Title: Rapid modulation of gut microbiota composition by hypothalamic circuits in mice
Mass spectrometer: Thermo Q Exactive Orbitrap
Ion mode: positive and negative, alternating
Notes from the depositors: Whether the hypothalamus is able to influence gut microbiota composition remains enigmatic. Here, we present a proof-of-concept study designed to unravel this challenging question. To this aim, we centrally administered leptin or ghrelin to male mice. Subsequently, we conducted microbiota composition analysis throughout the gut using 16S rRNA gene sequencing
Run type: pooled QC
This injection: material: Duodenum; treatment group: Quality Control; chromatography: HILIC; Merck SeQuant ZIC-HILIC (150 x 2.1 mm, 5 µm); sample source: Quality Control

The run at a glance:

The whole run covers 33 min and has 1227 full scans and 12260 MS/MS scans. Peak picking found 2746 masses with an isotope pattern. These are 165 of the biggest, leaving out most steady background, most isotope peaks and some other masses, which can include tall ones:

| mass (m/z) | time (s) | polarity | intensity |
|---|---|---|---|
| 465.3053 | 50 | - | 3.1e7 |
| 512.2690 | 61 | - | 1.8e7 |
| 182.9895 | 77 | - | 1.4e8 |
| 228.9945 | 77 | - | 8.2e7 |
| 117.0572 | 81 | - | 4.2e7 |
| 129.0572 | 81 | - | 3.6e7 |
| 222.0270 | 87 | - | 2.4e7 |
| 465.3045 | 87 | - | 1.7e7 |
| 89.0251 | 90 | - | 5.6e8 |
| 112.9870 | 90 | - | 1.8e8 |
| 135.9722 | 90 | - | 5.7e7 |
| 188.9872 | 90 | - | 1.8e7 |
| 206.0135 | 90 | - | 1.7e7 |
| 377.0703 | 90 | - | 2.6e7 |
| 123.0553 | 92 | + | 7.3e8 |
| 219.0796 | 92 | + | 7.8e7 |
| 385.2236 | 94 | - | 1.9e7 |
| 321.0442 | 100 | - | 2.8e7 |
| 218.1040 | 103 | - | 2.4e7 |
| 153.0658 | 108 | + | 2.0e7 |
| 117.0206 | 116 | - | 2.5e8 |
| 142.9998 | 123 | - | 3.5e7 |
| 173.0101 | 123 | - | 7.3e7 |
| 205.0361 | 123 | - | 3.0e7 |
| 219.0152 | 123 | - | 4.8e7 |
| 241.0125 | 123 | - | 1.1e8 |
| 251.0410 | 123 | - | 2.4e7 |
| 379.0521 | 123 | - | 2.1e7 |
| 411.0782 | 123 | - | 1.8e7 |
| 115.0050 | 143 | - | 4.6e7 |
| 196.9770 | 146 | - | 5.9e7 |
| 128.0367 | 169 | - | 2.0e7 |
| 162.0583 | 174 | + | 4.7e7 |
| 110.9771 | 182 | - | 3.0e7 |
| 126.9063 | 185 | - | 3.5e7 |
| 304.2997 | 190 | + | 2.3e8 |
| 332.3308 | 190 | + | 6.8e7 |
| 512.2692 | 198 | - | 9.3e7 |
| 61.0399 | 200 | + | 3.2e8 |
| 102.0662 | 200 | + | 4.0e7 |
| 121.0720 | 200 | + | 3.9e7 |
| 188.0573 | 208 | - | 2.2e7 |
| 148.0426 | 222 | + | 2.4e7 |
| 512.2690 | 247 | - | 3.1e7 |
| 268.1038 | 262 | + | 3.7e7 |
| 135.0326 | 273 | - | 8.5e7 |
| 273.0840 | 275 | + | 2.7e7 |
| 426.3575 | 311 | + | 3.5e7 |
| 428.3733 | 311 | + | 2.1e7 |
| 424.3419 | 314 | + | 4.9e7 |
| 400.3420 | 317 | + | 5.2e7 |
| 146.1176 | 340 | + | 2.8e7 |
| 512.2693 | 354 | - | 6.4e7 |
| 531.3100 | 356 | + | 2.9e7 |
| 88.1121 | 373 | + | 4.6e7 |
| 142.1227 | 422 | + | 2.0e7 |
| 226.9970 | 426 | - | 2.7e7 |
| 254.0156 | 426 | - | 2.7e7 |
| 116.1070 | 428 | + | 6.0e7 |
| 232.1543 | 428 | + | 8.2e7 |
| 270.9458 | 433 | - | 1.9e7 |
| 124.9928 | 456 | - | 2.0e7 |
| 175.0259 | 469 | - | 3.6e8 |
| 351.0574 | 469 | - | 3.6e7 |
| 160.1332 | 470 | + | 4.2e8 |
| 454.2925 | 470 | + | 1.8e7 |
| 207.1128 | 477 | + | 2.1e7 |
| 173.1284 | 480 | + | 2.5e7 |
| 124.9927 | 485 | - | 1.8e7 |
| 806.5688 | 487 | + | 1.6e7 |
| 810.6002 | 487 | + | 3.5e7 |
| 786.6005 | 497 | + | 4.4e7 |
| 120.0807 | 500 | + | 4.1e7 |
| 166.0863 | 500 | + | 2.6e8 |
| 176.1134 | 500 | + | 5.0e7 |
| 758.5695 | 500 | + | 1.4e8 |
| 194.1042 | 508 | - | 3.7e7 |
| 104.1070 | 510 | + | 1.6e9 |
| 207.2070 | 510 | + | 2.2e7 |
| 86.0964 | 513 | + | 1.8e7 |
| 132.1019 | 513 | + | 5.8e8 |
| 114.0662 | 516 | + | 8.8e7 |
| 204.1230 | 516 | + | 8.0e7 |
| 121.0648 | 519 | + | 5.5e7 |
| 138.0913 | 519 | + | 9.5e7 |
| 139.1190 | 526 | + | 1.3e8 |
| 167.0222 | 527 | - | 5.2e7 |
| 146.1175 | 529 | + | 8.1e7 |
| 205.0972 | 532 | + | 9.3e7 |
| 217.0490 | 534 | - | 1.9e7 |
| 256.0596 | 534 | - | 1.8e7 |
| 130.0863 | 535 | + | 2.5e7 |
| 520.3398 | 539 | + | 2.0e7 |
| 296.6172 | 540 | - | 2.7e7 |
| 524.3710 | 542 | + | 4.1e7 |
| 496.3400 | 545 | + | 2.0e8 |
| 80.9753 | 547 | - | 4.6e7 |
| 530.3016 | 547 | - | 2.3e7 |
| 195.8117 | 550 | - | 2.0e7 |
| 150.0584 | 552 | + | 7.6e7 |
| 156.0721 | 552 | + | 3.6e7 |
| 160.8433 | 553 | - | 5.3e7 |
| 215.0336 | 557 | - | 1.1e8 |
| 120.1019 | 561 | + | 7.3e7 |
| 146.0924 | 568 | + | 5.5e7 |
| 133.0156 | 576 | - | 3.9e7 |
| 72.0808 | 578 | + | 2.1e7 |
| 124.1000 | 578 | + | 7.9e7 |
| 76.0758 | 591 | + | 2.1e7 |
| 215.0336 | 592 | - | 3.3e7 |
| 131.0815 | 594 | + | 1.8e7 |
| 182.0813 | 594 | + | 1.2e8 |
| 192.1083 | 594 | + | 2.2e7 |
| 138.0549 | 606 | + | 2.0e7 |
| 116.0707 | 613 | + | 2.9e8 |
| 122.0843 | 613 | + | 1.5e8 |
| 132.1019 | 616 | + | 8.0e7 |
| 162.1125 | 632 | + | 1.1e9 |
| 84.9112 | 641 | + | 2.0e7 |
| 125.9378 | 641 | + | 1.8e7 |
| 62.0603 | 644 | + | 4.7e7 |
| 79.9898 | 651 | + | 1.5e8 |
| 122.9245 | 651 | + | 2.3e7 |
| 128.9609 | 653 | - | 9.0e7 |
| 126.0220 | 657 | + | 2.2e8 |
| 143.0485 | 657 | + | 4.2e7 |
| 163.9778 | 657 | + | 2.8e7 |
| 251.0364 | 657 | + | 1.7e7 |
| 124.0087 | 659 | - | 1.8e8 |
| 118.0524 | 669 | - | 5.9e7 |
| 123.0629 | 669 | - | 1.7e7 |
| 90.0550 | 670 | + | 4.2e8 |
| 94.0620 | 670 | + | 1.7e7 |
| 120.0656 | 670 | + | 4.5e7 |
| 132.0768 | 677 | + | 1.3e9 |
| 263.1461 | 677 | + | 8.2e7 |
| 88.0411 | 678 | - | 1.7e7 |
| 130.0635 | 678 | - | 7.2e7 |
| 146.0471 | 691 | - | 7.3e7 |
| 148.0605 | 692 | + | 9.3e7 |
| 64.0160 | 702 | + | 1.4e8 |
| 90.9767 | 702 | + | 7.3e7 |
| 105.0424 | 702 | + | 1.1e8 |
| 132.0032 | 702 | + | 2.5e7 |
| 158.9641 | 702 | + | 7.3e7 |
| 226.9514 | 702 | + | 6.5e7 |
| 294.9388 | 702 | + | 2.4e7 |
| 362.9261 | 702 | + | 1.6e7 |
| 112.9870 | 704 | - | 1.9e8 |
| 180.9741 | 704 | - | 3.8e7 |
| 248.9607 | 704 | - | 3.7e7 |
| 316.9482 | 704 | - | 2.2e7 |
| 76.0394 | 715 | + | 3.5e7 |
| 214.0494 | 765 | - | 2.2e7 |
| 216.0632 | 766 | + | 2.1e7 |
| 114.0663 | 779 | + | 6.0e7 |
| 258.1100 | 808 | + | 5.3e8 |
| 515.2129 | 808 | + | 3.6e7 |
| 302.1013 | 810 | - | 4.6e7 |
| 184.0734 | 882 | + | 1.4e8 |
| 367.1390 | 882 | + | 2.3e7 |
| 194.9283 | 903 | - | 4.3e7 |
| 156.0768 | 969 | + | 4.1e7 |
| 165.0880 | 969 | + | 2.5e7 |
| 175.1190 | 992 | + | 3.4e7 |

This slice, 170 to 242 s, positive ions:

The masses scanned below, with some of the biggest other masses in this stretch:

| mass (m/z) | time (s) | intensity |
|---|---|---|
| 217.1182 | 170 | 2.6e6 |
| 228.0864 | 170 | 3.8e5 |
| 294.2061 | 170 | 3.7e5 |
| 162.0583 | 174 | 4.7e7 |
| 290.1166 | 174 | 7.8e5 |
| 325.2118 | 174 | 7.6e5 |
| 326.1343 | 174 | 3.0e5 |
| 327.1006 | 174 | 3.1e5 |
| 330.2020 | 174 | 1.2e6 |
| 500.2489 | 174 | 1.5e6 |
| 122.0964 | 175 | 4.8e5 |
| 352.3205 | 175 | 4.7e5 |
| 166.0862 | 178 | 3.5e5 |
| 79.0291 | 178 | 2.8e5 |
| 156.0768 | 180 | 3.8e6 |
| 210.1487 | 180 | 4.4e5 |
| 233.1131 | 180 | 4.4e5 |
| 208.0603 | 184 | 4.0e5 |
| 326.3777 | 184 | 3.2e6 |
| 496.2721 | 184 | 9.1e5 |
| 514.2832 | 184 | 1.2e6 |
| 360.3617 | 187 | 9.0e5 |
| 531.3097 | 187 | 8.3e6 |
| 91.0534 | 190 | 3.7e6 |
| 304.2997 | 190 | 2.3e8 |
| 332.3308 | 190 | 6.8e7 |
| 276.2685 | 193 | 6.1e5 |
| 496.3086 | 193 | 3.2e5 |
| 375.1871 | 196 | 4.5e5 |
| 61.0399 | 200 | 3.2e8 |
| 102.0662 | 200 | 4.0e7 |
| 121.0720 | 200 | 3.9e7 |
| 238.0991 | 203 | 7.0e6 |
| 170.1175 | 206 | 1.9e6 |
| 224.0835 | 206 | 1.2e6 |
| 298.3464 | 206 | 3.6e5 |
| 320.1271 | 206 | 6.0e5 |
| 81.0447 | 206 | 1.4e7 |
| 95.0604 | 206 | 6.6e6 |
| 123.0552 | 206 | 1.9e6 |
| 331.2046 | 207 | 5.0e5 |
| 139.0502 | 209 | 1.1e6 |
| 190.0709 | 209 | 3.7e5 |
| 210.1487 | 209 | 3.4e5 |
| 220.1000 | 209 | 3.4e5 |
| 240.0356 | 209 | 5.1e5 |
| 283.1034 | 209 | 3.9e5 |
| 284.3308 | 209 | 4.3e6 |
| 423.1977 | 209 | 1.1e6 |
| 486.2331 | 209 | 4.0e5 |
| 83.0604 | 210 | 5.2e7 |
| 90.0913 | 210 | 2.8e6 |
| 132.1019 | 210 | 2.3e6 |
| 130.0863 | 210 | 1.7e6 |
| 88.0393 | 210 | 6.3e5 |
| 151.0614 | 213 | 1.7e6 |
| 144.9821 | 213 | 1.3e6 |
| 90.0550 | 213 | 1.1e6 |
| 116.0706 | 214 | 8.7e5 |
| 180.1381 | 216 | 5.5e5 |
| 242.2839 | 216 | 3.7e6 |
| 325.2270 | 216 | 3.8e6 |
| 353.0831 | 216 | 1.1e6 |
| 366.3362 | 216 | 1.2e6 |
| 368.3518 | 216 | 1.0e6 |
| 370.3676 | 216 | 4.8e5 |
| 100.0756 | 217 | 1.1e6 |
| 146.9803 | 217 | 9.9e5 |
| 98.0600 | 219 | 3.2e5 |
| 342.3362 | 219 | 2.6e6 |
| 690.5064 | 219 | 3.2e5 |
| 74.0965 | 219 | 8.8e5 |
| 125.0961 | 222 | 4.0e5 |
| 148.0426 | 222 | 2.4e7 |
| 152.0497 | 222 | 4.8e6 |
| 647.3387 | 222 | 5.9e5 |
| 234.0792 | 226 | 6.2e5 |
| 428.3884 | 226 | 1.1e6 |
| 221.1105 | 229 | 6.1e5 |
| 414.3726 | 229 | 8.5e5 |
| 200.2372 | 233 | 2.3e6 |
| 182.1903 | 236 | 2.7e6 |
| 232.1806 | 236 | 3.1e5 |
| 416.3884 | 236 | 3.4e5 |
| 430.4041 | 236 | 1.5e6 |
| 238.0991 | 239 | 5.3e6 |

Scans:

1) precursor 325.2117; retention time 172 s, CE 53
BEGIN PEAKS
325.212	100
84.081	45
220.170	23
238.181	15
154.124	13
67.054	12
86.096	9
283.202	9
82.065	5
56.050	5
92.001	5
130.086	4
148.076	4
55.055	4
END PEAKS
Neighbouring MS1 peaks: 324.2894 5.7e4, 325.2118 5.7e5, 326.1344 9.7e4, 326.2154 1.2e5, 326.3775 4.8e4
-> Neutral losses: C2H2O to 283.202. By mass alone: 130.086 C6H12NO2+, 86.096 C5H12N+, 84.081 C5H10N+, 82.065 C5H8N+, 67.054 C5H7+, 56.050 C3H6N+, 55.055 C4H7+. Often a marker: 86.096 (leucine or isoleucine immonium), 84.081 (lysine or pipecolate immonium); isomers are possible. Formula: undetermined. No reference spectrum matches.

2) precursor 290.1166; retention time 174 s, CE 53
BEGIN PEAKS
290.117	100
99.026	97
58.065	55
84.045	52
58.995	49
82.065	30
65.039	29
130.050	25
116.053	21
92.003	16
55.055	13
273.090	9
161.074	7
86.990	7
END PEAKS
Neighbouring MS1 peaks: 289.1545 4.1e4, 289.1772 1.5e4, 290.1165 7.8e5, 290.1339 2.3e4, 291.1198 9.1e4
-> Level 4: C11H19N3O4S | [M+H]+.
Annotated peaks:
290.117 precursor
273.090 C11H17N2O4S+ (loss of NH3)
161.074 C6H13N2OS+
130.050 C5H8NO3+
116.053 C5H10NS+
99.026 C5H7S+
86.990 C3H3OS+
84.045 C4H6NO+
82.065 C5H8N+
65.039 C5H5+
58.995 C2H3S+
58.065 C3H8N+
55.055 C4H7+

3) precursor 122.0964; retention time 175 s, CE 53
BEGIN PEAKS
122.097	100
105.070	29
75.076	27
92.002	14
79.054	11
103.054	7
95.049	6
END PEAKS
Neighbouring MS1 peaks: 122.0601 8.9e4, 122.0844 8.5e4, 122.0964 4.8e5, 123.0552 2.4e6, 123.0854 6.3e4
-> Composition C8H12N+; not identified further.

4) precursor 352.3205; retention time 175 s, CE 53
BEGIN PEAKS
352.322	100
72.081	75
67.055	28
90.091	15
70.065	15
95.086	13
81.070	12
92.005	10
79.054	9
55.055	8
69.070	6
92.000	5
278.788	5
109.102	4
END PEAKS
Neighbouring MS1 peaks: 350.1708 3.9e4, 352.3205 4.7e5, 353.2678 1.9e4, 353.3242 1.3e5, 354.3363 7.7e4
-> Tentatively 2-(dimethylamino)ethyl (9Z,12Z)-octadeca-9,12-dienoate, CCCCCC=CCC=CCCCCCCCC(=O)OCCN(C)C or a related isomer (C22H41NO2, [M+H]+). Class: Fatty Acyls.
Annotated peaks:
352.322 precursor
109.102 C8H13+
95.086 C7H11+
90.091 C4H12NO+
81.070 C6H9+
79.054 C6H7+
72.081 C4H10N+
70.065 C4H8N+
69.070 C5H9+
67.055 C5H7+
55.055 C4H7+

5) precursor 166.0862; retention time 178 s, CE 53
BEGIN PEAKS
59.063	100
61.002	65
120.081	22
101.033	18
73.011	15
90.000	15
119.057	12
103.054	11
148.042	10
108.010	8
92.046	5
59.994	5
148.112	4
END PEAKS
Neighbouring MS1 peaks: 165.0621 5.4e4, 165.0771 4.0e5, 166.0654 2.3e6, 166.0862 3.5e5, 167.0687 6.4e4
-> Likely formula C9H11NO2 ([M+H]+, ion C9H12NO2+). Much of the strong signal is not assigned to this ion. The spectrum may be mixed.

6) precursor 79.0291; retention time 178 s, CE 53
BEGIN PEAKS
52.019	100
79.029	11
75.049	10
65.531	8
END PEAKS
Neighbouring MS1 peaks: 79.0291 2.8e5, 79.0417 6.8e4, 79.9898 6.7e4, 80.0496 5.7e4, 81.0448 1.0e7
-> Composition C4H3N2+; not identified further. This scan alone may not settle the call.
Annotated peaks:
79.029 precursor
52.019 C3H2N+ (loss of HCN)

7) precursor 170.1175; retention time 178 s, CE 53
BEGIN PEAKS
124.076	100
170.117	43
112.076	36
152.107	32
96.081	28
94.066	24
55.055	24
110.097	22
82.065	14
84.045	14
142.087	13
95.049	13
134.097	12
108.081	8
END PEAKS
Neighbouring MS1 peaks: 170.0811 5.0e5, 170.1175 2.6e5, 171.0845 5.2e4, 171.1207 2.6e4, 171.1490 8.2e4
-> Likely formula C9H15NO2 ([M+H]+, ion C9H16NO2+). The spectrum may be mixed.
Annotated peaks:
170.117 precursor
152.107 C9H14NO+ (loss of H2O)
142.087 C7H12NO2+ (loss of C2H4)
134.097 C9H12N+ (loss of 2 H2O)
124.076 C7H10NO+ (loss of C2H6O)
112.076 C6H10NO+ (loss of C3H6O)
110.097 C7H12N+ (loss of C2H4O2)
108.081 C7H10N+ (loss of C2H6O2)
96.081 C6H10N+ (loss of C3H6O2)
95.049 C6H7O+ (loss of C3H9NO)
94.066 C6H8N+ (loss of C3H8O2)
84.045 C4H6NO+ (loss of C5H10O)
82.065 C5H8N+ (loss of C4H8O2)
55.055 C4H7+

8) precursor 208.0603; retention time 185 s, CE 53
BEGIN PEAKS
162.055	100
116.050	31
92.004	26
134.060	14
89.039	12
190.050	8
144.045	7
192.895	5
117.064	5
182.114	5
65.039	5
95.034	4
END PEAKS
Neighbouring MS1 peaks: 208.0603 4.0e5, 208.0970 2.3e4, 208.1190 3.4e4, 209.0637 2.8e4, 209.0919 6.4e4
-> Likely formula C10H9NO4 ([M+H]+, ion C10H10NO4+). Class: Indoles and derivatives.
Annotated peaks:
190.050 C10H8NO3+ (loss of H2O)
162.055 C9H8NO2+ (loss of CH2O2)
144.045 C9H6NO+ (loss of CH2O2 + H2O)
134.060 C8H8NO+ (loss of C2H2O3)
116.050 C8H6N+ (loss of C2H4O4)
89.039 C7H5+
65.039 C5H5+
Structure candidates for C10H9NO4 [M+H]+, most likely first:
2-(7-hydroxy-2-oxo-1,3-dihydroindol-3-yl)acetic acid, O=C(O)CC1C(=O)Nc2c(O)cccc21 (0.14)
2-(6-hydroxy-2-oxo-1,3-dihydroindol-3-yl)acetic acid, O=C(O)CC1C(=O)Nc2cc(O)ccc21 (0.05)
2-(5-hydroxy-2-oxo-1,3-dihydroindol-3-yl)acetic acid, O=C(O)CC1C(=O)Nc2ccc(O)cc21 (in silico) (0.03)
not listed (0.78)

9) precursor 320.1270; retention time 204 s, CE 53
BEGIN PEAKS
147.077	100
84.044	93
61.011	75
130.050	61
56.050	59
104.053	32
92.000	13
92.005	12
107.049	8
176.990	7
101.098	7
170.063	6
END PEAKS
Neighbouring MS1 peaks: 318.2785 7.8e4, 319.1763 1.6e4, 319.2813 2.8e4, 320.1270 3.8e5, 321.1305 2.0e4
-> [M+H]+ of C12H21N3O5S; probably N-acetyl-methionyl-glutamine, CSCCC(NC(C)=O)C(=O)NC(CCC(N)=O)C(=O)O or a near isomer. Class: Carboxylic acids and derivatives.
Annotated peaks:
170.063 C8H12NOS+
147.077 C5H11N2O3+
130.050 C5H8NO3+
107.049 C7H7O+
104.053 C4H10NS+
92.000 C4N2O+•
84.044 C4H6NO+
61.011 C2H5S+
56.050 C3H6N+

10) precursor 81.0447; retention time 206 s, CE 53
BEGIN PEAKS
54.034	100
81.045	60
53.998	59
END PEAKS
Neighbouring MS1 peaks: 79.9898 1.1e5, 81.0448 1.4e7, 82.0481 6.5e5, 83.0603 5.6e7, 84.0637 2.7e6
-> Likely formula C4H4N2 ([M+H]+, ion C4H5N2+).
Annotated peaks:
81.045 precursor
54.034 C3H4N+ (loss of HCN)

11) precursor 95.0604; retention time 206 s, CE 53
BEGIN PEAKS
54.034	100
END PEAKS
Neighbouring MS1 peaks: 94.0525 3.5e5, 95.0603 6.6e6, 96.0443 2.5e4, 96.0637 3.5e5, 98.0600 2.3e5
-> Composition C5H7N2+; not identified further.
Annotated peaks:
54.034 C3H4N+ (loss of C2H3N)

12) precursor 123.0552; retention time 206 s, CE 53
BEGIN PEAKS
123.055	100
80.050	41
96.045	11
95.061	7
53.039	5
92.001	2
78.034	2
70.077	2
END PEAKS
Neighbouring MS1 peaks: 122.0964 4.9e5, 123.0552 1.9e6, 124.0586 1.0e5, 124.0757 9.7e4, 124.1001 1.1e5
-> C6H6N2O, seen as [M+H]+. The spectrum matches Nicotinamide, NC(=O)c1cccnc1 (MSI level 2). Class: Organoheterocyclic compounds / Pyridines and derivatives.
Annotated peaks:
123.055 precursor
96.045 C5H6NO+ (loss of HCN)
80.050 C5H6N+ (loss of HNCO)
78.034 C5H4N+ (loss of CH3NO)
53.039 C4H5+ (loss of C2H2N2O)

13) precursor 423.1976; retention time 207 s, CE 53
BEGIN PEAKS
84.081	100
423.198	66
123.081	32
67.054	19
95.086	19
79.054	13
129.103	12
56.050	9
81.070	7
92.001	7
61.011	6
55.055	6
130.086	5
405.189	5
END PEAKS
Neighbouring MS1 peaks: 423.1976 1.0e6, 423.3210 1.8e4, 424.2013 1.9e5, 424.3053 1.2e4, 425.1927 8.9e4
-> Likely formula C18H34N2O5S2 ([M+H]+, ion C18H35N2O5S2+). This scan alone may not settle the call.
Annotated peaks:
423.198 precursor
405.189 C18H33N2O4S2+ (loss of H2O)
130.086 C6H12NO2+
129.103 C6H13N2O+
123.081 C8H11O+
95.086 C7H11+
84.081 C5H10N+
81.070 C6H9+
79.054 C6H7+
67.054 C5H7+
61.011 C2H5S+
56.050 C3H6N+
55.055 C4H7+

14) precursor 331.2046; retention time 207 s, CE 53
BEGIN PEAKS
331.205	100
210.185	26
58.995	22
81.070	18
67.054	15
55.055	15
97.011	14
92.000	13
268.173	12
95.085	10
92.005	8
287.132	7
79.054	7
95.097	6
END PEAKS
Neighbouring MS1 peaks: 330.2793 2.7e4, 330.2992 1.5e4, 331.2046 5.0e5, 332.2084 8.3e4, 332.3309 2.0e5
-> Tentative formulas, best first: C16H31N2O3S+, score 0.63. Top candidate: [M+H]+ of C16H30N2O3S. Assuming C16H31N2O3S+: peaks explained: 268.173 C15H26NOS+, 210.185 C13H24NO+, 97.011 C5H5S+, 95.085 C7H11+, 81.070 C6H9+, 79.054 C6H7+, 67.054 C5H7+, 58.995 C2H3S+, 55.055 C4H7+. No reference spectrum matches.

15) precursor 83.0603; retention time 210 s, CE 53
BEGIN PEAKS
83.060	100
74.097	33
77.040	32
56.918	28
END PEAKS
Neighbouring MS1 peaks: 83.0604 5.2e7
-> Tentative composition C4H7N2+.

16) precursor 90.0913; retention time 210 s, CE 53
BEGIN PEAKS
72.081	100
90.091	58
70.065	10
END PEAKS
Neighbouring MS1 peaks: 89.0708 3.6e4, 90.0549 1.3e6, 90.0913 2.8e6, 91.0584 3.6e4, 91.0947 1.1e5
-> Likely Dimethylethanolamine, CN(C)CCO (C4H11NO, [M+H]+). Class: Organonitrogen compounds.
Annotated peaks:
90.091 precursor
72.081 C4H10N+ (loss of H2O)
Structure candidates for C4H11NO [M+H]+, most likely first:
Dimethylethanolamine, CN(C)CCO (0.77)
not listed (0.23)

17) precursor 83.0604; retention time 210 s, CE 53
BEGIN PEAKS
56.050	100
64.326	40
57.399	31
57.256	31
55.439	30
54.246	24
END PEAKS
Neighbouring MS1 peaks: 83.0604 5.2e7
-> Composition C4H7N2+; not identified further. This scan alone may not settle the call. Much of the strong signal is not assigned to this ion.

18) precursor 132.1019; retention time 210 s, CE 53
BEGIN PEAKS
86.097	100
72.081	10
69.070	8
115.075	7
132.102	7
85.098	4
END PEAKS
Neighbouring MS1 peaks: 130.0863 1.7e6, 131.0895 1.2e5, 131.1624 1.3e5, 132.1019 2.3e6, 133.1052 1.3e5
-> Tentatively Leucine, CC(C)CC(N)C(=O)O or a related isomer (C6H13NO2, [M+H]+). Class: Carboxylic acids and derivatives.
Annotated peaks:
132.102 precursor
115.075 C6H11O2+ (loss of NH3)
86.097 C5H12N+ (loss of CH2O2)
72.081 C4H10N+ (loss of C2H4O2)
69.070 C5H9+ (loss of CH5NO2)
Structure candidates for C6H13NO2 [M+H]+, most likely first:
Leucine, CC(C)CC(N)C(=O)O (0.28)
Isoleucine, CCC(C)C(N)C(=O)O (0.09)
not listed (0.63)

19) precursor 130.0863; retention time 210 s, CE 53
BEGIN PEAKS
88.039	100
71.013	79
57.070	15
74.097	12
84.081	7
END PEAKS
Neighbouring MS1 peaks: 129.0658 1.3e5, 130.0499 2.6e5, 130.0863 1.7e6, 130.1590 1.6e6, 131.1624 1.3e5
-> Likely formula C6H11NO2 ([M+H]+, ion C6H12NO2+).
Annotated peaks:
88.039 C3H6NO2+ (loss of C3H6)
84.081 C5H10N+ (loss of CH2O2)
74.097 C4H12N+ (loss of C2O2)
71.013 C3H3O2+ (loss of C3H9N)
57.070 C4H9+ (loss of C2H3NO2)
Structure candidates for C6H11NO2 [M+H]+, most likely first:
CC(C)NC(=O)C=CO (in silico) (0.09)
3-propoxyprop-2-enamide, CCCOC=CC(N)=O (0.03)
3-hydroxy-N-propylprop-2-enamide, CCCNC(=O)C=CO (0.03)
not listed (0.85)

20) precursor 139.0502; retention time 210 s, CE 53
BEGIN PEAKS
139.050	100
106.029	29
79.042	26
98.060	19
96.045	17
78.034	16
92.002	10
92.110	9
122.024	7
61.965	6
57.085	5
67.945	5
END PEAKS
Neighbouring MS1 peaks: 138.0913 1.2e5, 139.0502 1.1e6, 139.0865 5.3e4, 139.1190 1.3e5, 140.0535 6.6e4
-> Composition C6H7N2O2+; not identified further.

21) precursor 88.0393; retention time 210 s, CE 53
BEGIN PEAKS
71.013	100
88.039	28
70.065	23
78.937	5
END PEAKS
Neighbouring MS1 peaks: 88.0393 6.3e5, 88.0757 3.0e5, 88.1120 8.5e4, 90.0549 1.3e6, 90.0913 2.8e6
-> Composition C3H6NO2+; not identified further.
Annotated peaks:
88.039 precursor
71.013 C3H3O2+ (loss of NH3)

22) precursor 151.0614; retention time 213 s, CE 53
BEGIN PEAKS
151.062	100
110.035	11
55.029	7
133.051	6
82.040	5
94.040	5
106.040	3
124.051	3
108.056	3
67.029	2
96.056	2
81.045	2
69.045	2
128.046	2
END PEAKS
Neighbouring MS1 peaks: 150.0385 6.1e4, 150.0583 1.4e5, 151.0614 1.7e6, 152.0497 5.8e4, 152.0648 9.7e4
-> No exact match. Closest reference: Hypoxanthine, O=c1[nH]cnc2[nH]cnc12 ([M+H]+ 137.0458), shifted by +14.0157 (+CH2). Ion C6H7N4O+, neutral C6H6N4O. The scaffold is a hypothesis.
Annotated peaks:
151.062 precursor
133.051 C6H5N4+ (loss of H2O)
124.051 C5H6N3O+ (loss of HCN)
110.035 C4H4N3O+ (loss of C2H3N)
108.056 C5H6N3+ (loss of HNCO)
106.040 C5H4N3+ (loss of CH3NO)
96.056 C4H6N3+ (loss of C2HNO)
94.040 C4H4N3+ (loss of C2H3NO)
82.040 C3H4N3+ (loss of C3H3NO)
81.045 C4H5N2+ (loss of C2H2N2O)
69.045 C3H5N2+ (loss of C3H2N2O)
67.029 C3H3N2+ (loss of C3H4N2O)
55.029 C2H3N2+ (loss of C4H4N2O)

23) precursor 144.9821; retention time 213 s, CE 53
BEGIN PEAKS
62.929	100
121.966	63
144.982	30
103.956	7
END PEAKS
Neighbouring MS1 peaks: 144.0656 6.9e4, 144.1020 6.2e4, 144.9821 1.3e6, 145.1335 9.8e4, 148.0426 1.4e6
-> Likely inorganic or metal-containing ion.

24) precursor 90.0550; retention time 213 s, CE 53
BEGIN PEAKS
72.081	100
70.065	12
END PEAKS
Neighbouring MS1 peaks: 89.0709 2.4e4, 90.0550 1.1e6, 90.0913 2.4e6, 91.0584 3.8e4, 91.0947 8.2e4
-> Composition C3H8NO2+; not identified further. Much of the strong signal is not assigned to this ion. The spectrum may be mixed.

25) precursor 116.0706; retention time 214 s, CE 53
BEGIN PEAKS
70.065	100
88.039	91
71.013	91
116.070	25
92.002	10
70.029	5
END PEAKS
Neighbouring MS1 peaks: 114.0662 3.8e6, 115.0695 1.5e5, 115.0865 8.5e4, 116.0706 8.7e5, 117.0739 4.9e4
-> Likely formula C5H9NO2 ([M+H]+, ion C5H10NO2+).
Annotated peaks:
116.070 precursor
88.039 C3H6NO2+ (loss of C2H4)
71.013 C3H3O2+ (loss of C2H7N)
70.065 C4H8N+ (loss of CH2O2)
70.029 C3H4NO+ (loss of C2H6O)

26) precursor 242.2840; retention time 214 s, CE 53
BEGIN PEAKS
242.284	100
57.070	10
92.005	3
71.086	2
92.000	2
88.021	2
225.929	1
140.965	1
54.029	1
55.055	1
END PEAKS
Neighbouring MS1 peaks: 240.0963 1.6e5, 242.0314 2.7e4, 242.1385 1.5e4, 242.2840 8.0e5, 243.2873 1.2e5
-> Composition C16H36N+; not identified further. Class: Organonitrogen compounds.
Annotated peaks:
242.284 precursor
71.086 C5H11+
57.070 C4H9+
55.055 C4H7+

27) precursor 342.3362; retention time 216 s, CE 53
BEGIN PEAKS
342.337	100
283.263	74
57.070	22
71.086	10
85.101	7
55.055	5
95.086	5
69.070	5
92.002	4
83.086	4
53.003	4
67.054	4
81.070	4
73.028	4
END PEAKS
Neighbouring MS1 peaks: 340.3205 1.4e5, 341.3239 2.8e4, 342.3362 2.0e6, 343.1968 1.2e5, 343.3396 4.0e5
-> [M]+ of C21H44NO2; probably hexadecanoylcholine, CCCCCCCCCCCCCCCC(=O)OCC[N+](C)(C)C or a near isomer. Class: Organonitrogen compounds.
Annotated peaks:
342.337 precursor
283.263 C18H35O2+ (loss of C3H9N)
95.086 C7H11+
85.101 C6H13+
83.086 C6H11+
81.070 C6H9+
73.028 C3H5O2+
71.086 C5H11+
69.070 C5H9+
67.054 C5H7+
57.070 C4H9+
55.055 C4H7+
53.003 C3HO+

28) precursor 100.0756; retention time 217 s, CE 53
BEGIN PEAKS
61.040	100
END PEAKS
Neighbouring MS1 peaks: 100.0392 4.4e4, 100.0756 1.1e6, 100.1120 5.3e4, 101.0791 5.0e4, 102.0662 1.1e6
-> Composition C5H10NO+; not identified further. Much of the strong signal is not assigned to this ion.

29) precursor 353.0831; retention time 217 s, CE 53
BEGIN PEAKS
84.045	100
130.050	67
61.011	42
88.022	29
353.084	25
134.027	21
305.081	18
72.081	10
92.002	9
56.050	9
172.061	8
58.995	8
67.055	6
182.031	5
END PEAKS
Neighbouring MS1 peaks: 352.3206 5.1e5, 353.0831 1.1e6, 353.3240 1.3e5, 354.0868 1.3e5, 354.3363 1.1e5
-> Likely formula C12H20N2O6S2 ([M+H]+, ion C12H21N2O6S2+). Class: Carboxylic acids and derivatives.
Annotated peaks:
353.084 precursor
305.081 C11H17N2O6S+ (loss of CH4S)
182.031 C5H12NO2S2+
172.061 C7H10NO4+
134.027 C4H8NO2S+
130.050 C5H8NO3+
88.022 C3H6NS+
84.045 C4H6NO+
72.081 C4H10N+
67.055 C5H7+
61.011 C2H5S+
58.995 C2H3S+
56.050 C3H6N+
Structure candidates for C12H20N2O6S2 [M+H]+, most likely first:
CSCSCC(NC(=O)CCC(NC(C)=O)C(=O)O)C(=O)O (in silico) (0.17)
not listed (0.83)

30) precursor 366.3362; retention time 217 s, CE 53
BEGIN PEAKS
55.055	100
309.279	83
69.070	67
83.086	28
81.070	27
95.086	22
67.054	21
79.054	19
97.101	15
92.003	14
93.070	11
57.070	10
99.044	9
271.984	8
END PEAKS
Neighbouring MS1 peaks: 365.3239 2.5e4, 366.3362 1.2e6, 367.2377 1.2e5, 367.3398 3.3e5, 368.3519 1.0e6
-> Composition C23H44NO2+; not identified further.
Annotated peaks:
309.279 C20H37O2+ (loss of C3H7N)
99.044 C5H7O2+
97.101 C7H13+
95.086 C7H11+
93.070 C7H9+
83.086 C6H11+
81.070 C6H9+
79.054 C6H7+
69.070 C5H9+
67.054 C5H7+
57.070 C4H9+
55.055 C4H7+

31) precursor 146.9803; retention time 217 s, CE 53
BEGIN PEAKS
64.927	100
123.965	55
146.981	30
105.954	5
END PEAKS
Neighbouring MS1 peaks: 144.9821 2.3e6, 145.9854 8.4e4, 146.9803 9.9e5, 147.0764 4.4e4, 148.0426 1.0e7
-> Likely inorganic or metal-containing ion.

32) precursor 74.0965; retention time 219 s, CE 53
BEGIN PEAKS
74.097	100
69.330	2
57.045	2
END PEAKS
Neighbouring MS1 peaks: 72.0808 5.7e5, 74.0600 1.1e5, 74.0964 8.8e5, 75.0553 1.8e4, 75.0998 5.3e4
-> Tentative composition C4H12N+. This scan alone may not settle the call.

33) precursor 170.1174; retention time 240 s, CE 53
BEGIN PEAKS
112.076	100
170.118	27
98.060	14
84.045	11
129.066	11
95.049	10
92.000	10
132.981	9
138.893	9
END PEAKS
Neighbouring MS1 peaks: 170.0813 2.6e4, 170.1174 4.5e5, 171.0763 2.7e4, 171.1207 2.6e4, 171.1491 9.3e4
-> Likely formula C9H15NO2 ([M+H]+, ion C9H16NO2+).
Annotated peaks:
170.118 precursor
112.076 C6H10NO+ (loss of C3H6O)
98.060 C5H8NO+ (loss of C4H8O)
95.049 C6H7O+ (loss of C3H9NO)
84.045 C4H6NO+ (loss of C5H10O)
Structure candidates for C9H15NO2 [M+H]+, most likely first:
C=CC1NCC2OC(C)(C)OC12 (0.06)
4,4-dimethyl-3,5-dioxa-8-azatricyclo[5.2.1.02,6]decane, CC1(C)OC2C3CNC(C3)C2O1 (0.04)
not listed (0.90)

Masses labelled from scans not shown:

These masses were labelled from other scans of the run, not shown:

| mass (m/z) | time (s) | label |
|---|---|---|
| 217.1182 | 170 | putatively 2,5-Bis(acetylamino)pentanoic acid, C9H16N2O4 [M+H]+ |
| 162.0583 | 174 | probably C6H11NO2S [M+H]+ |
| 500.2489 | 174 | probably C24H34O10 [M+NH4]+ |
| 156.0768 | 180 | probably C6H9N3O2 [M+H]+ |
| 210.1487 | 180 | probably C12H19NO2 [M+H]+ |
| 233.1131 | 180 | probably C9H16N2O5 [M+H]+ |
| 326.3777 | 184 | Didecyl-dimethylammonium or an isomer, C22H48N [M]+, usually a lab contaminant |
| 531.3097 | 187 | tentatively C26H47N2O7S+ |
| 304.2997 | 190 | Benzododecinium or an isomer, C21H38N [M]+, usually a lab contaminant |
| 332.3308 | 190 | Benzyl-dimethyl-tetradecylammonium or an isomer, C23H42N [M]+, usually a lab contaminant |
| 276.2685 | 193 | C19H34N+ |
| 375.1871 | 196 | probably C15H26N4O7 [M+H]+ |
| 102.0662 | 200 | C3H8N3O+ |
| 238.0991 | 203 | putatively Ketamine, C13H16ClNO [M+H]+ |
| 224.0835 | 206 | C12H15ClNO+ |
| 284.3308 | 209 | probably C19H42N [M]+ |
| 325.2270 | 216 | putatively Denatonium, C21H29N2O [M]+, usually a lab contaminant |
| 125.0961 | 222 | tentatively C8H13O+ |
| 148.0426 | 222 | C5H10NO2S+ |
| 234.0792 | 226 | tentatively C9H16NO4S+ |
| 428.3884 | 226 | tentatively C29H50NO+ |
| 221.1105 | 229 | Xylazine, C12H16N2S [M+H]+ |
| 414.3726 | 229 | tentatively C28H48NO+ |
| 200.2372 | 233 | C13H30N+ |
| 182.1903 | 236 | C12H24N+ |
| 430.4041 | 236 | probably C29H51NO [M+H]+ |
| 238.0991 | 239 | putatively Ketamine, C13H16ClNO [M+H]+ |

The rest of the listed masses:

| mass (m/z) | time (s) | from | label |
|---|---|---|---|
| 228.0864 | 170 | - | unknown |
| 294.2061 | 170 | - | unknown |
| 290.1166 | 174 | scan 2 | probably C11H19N3O4S [M+H]+ |
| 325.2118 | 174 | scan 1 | unknown |
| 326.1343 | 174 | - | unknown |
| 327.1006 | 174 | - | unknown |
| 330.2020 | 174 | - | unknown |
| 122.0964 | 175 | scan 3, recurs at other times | probably C8H12N+ (perhaps background, or a peak's tail) |
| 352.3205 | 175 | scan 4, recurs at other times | tentatively 2-(dimethylamino)ethyl (9Z,12Z)-octadeca-9,12-dienoate or an isomer, C22H41NO2 [M+H]+ (perhaps background, or a peak's tail) |
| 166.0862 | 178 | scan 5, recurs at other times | probably C9H11NO2 [M+H]+ (the spectrum may be mixed) (perhaps background, or a peak's tail) |
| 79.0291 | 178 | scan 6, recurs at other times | probably C4H3N2+ (perhaps background, or a peak's tail) |
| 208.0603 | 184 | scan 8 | probably C10H9NO4 [M+H]+ |
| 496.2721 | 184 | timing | probably [M+H-H2O]+ of the molecule that gives 531.3097 (tentatively C26H43NO7S) |
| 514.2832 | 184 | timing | probably [M+H]+ of the molecule that gives 531.3097 (tentatively C26H43NO7S) |
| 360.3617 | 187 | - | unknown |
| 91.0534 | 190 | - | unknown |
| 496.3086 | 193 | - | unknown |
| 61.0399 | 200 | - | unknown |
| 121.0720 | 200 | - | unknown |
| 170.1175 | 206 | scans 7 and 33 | probably C9H15NO2 [M+H]+ (the spectrum may be mixed) |
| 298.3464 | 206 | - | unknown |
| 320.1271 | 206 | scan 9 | likely N-acetyl-methionyl-glutamine or an isomer, C12H21N3O5S [M+H]+ |
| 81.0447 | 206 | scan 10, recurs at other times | probably C4H4N2 [M+H]+ (perhaps background, or a peak's tail) |
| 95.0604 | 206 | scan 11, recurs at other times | C5H7N2+ (perhaps background, or a peak's tail) |
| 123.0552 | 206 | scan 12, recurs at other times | putatively Nicotinamide, C6H6N2O [M+H]+ (perhaps background, or a peak's tail) |
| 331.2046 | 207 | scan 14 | unknown |
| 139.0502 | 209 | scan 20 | probably C6H7N2O2+ |
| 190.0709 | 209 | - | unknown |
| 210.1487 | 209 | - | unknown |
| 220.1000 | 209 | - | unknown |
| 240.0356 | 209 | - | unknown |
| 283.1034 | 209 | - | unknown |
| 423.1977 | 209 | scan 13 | probably C18H34N2O5S2 [M+H]+ |
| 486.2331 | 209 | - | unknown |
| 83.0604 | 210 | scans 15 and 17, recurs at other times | tentatively C4H7N2+ (perhaps background, or a peak's tail) |
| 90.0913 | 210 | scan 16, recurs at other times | likely Dimethylethanolamine, C4H11NO [M+H]+ (perhaps background, or a peak's tail) |
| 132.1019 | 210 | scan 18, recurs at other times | tentatively Leucine or an isomer, C6H13NO2 [M+H]+ (perhaps background, or a peak's tail) |
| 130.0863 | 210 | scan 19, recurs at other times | probably C6H11NO2 [M+H]+ (perhaps background, or a peak's tail) |
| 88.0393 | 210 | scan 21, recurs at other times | C3H6NO2+ (perhaps background, or a peak's tail) |
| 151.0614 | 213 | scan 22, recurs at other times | probably C6H6N4O [M+H]+ (perhaps background, or a peak's tail) |
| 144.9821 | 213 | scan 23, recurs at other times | probably an inorganic or metal-containing ion (perhaps background, or a peak's tail) |
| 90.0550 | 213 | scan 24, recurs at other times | probably C3H8NO2+ (the spectrum may be mixed) (perhaps background, or a peak's tail) |
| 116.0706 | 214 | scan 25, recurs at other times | probably C5H9NO2 [M+H]+ (perhaps background, or a peak's tail) |
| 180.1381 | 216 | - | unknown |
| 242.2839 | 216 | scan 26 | C16H36N+ |
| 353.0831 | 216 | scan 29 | probably C12H20N2O6S2 [M+H]+ |
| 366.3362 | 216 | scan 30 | C23H44NO2+ |
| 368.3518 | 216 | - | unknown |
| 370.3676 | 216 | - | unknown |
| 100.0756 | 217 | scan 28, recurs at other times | probably C5H10NO+ (the spectrum may be mixed) (perhaps background, or a peak's tail) |
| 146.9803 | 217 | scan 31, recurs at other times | probably an inorganic or metal-containing ion (perhaps background, or a peak's tail) |
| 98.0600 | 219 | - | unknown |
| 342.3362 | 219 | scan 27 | likely hexadecanoylcholine or an isomer, C21H44NO2 [M]+ |
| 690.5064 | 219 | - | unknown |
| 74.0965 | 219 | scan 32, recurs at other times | tentatively C4H12N+ (perhaps background, or a peak's tail) |
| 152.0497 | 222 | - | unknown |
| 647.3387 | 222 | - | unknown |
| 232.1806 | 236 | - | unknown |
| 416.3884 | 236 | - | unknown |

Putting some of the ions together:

- At 187 s, 3 masses probably come from one molecule, C26H43NO7S: 531.3097 [M+NH4]+, 514.2832 [M+H]+ and 496.2721 [M+H-H2O]+.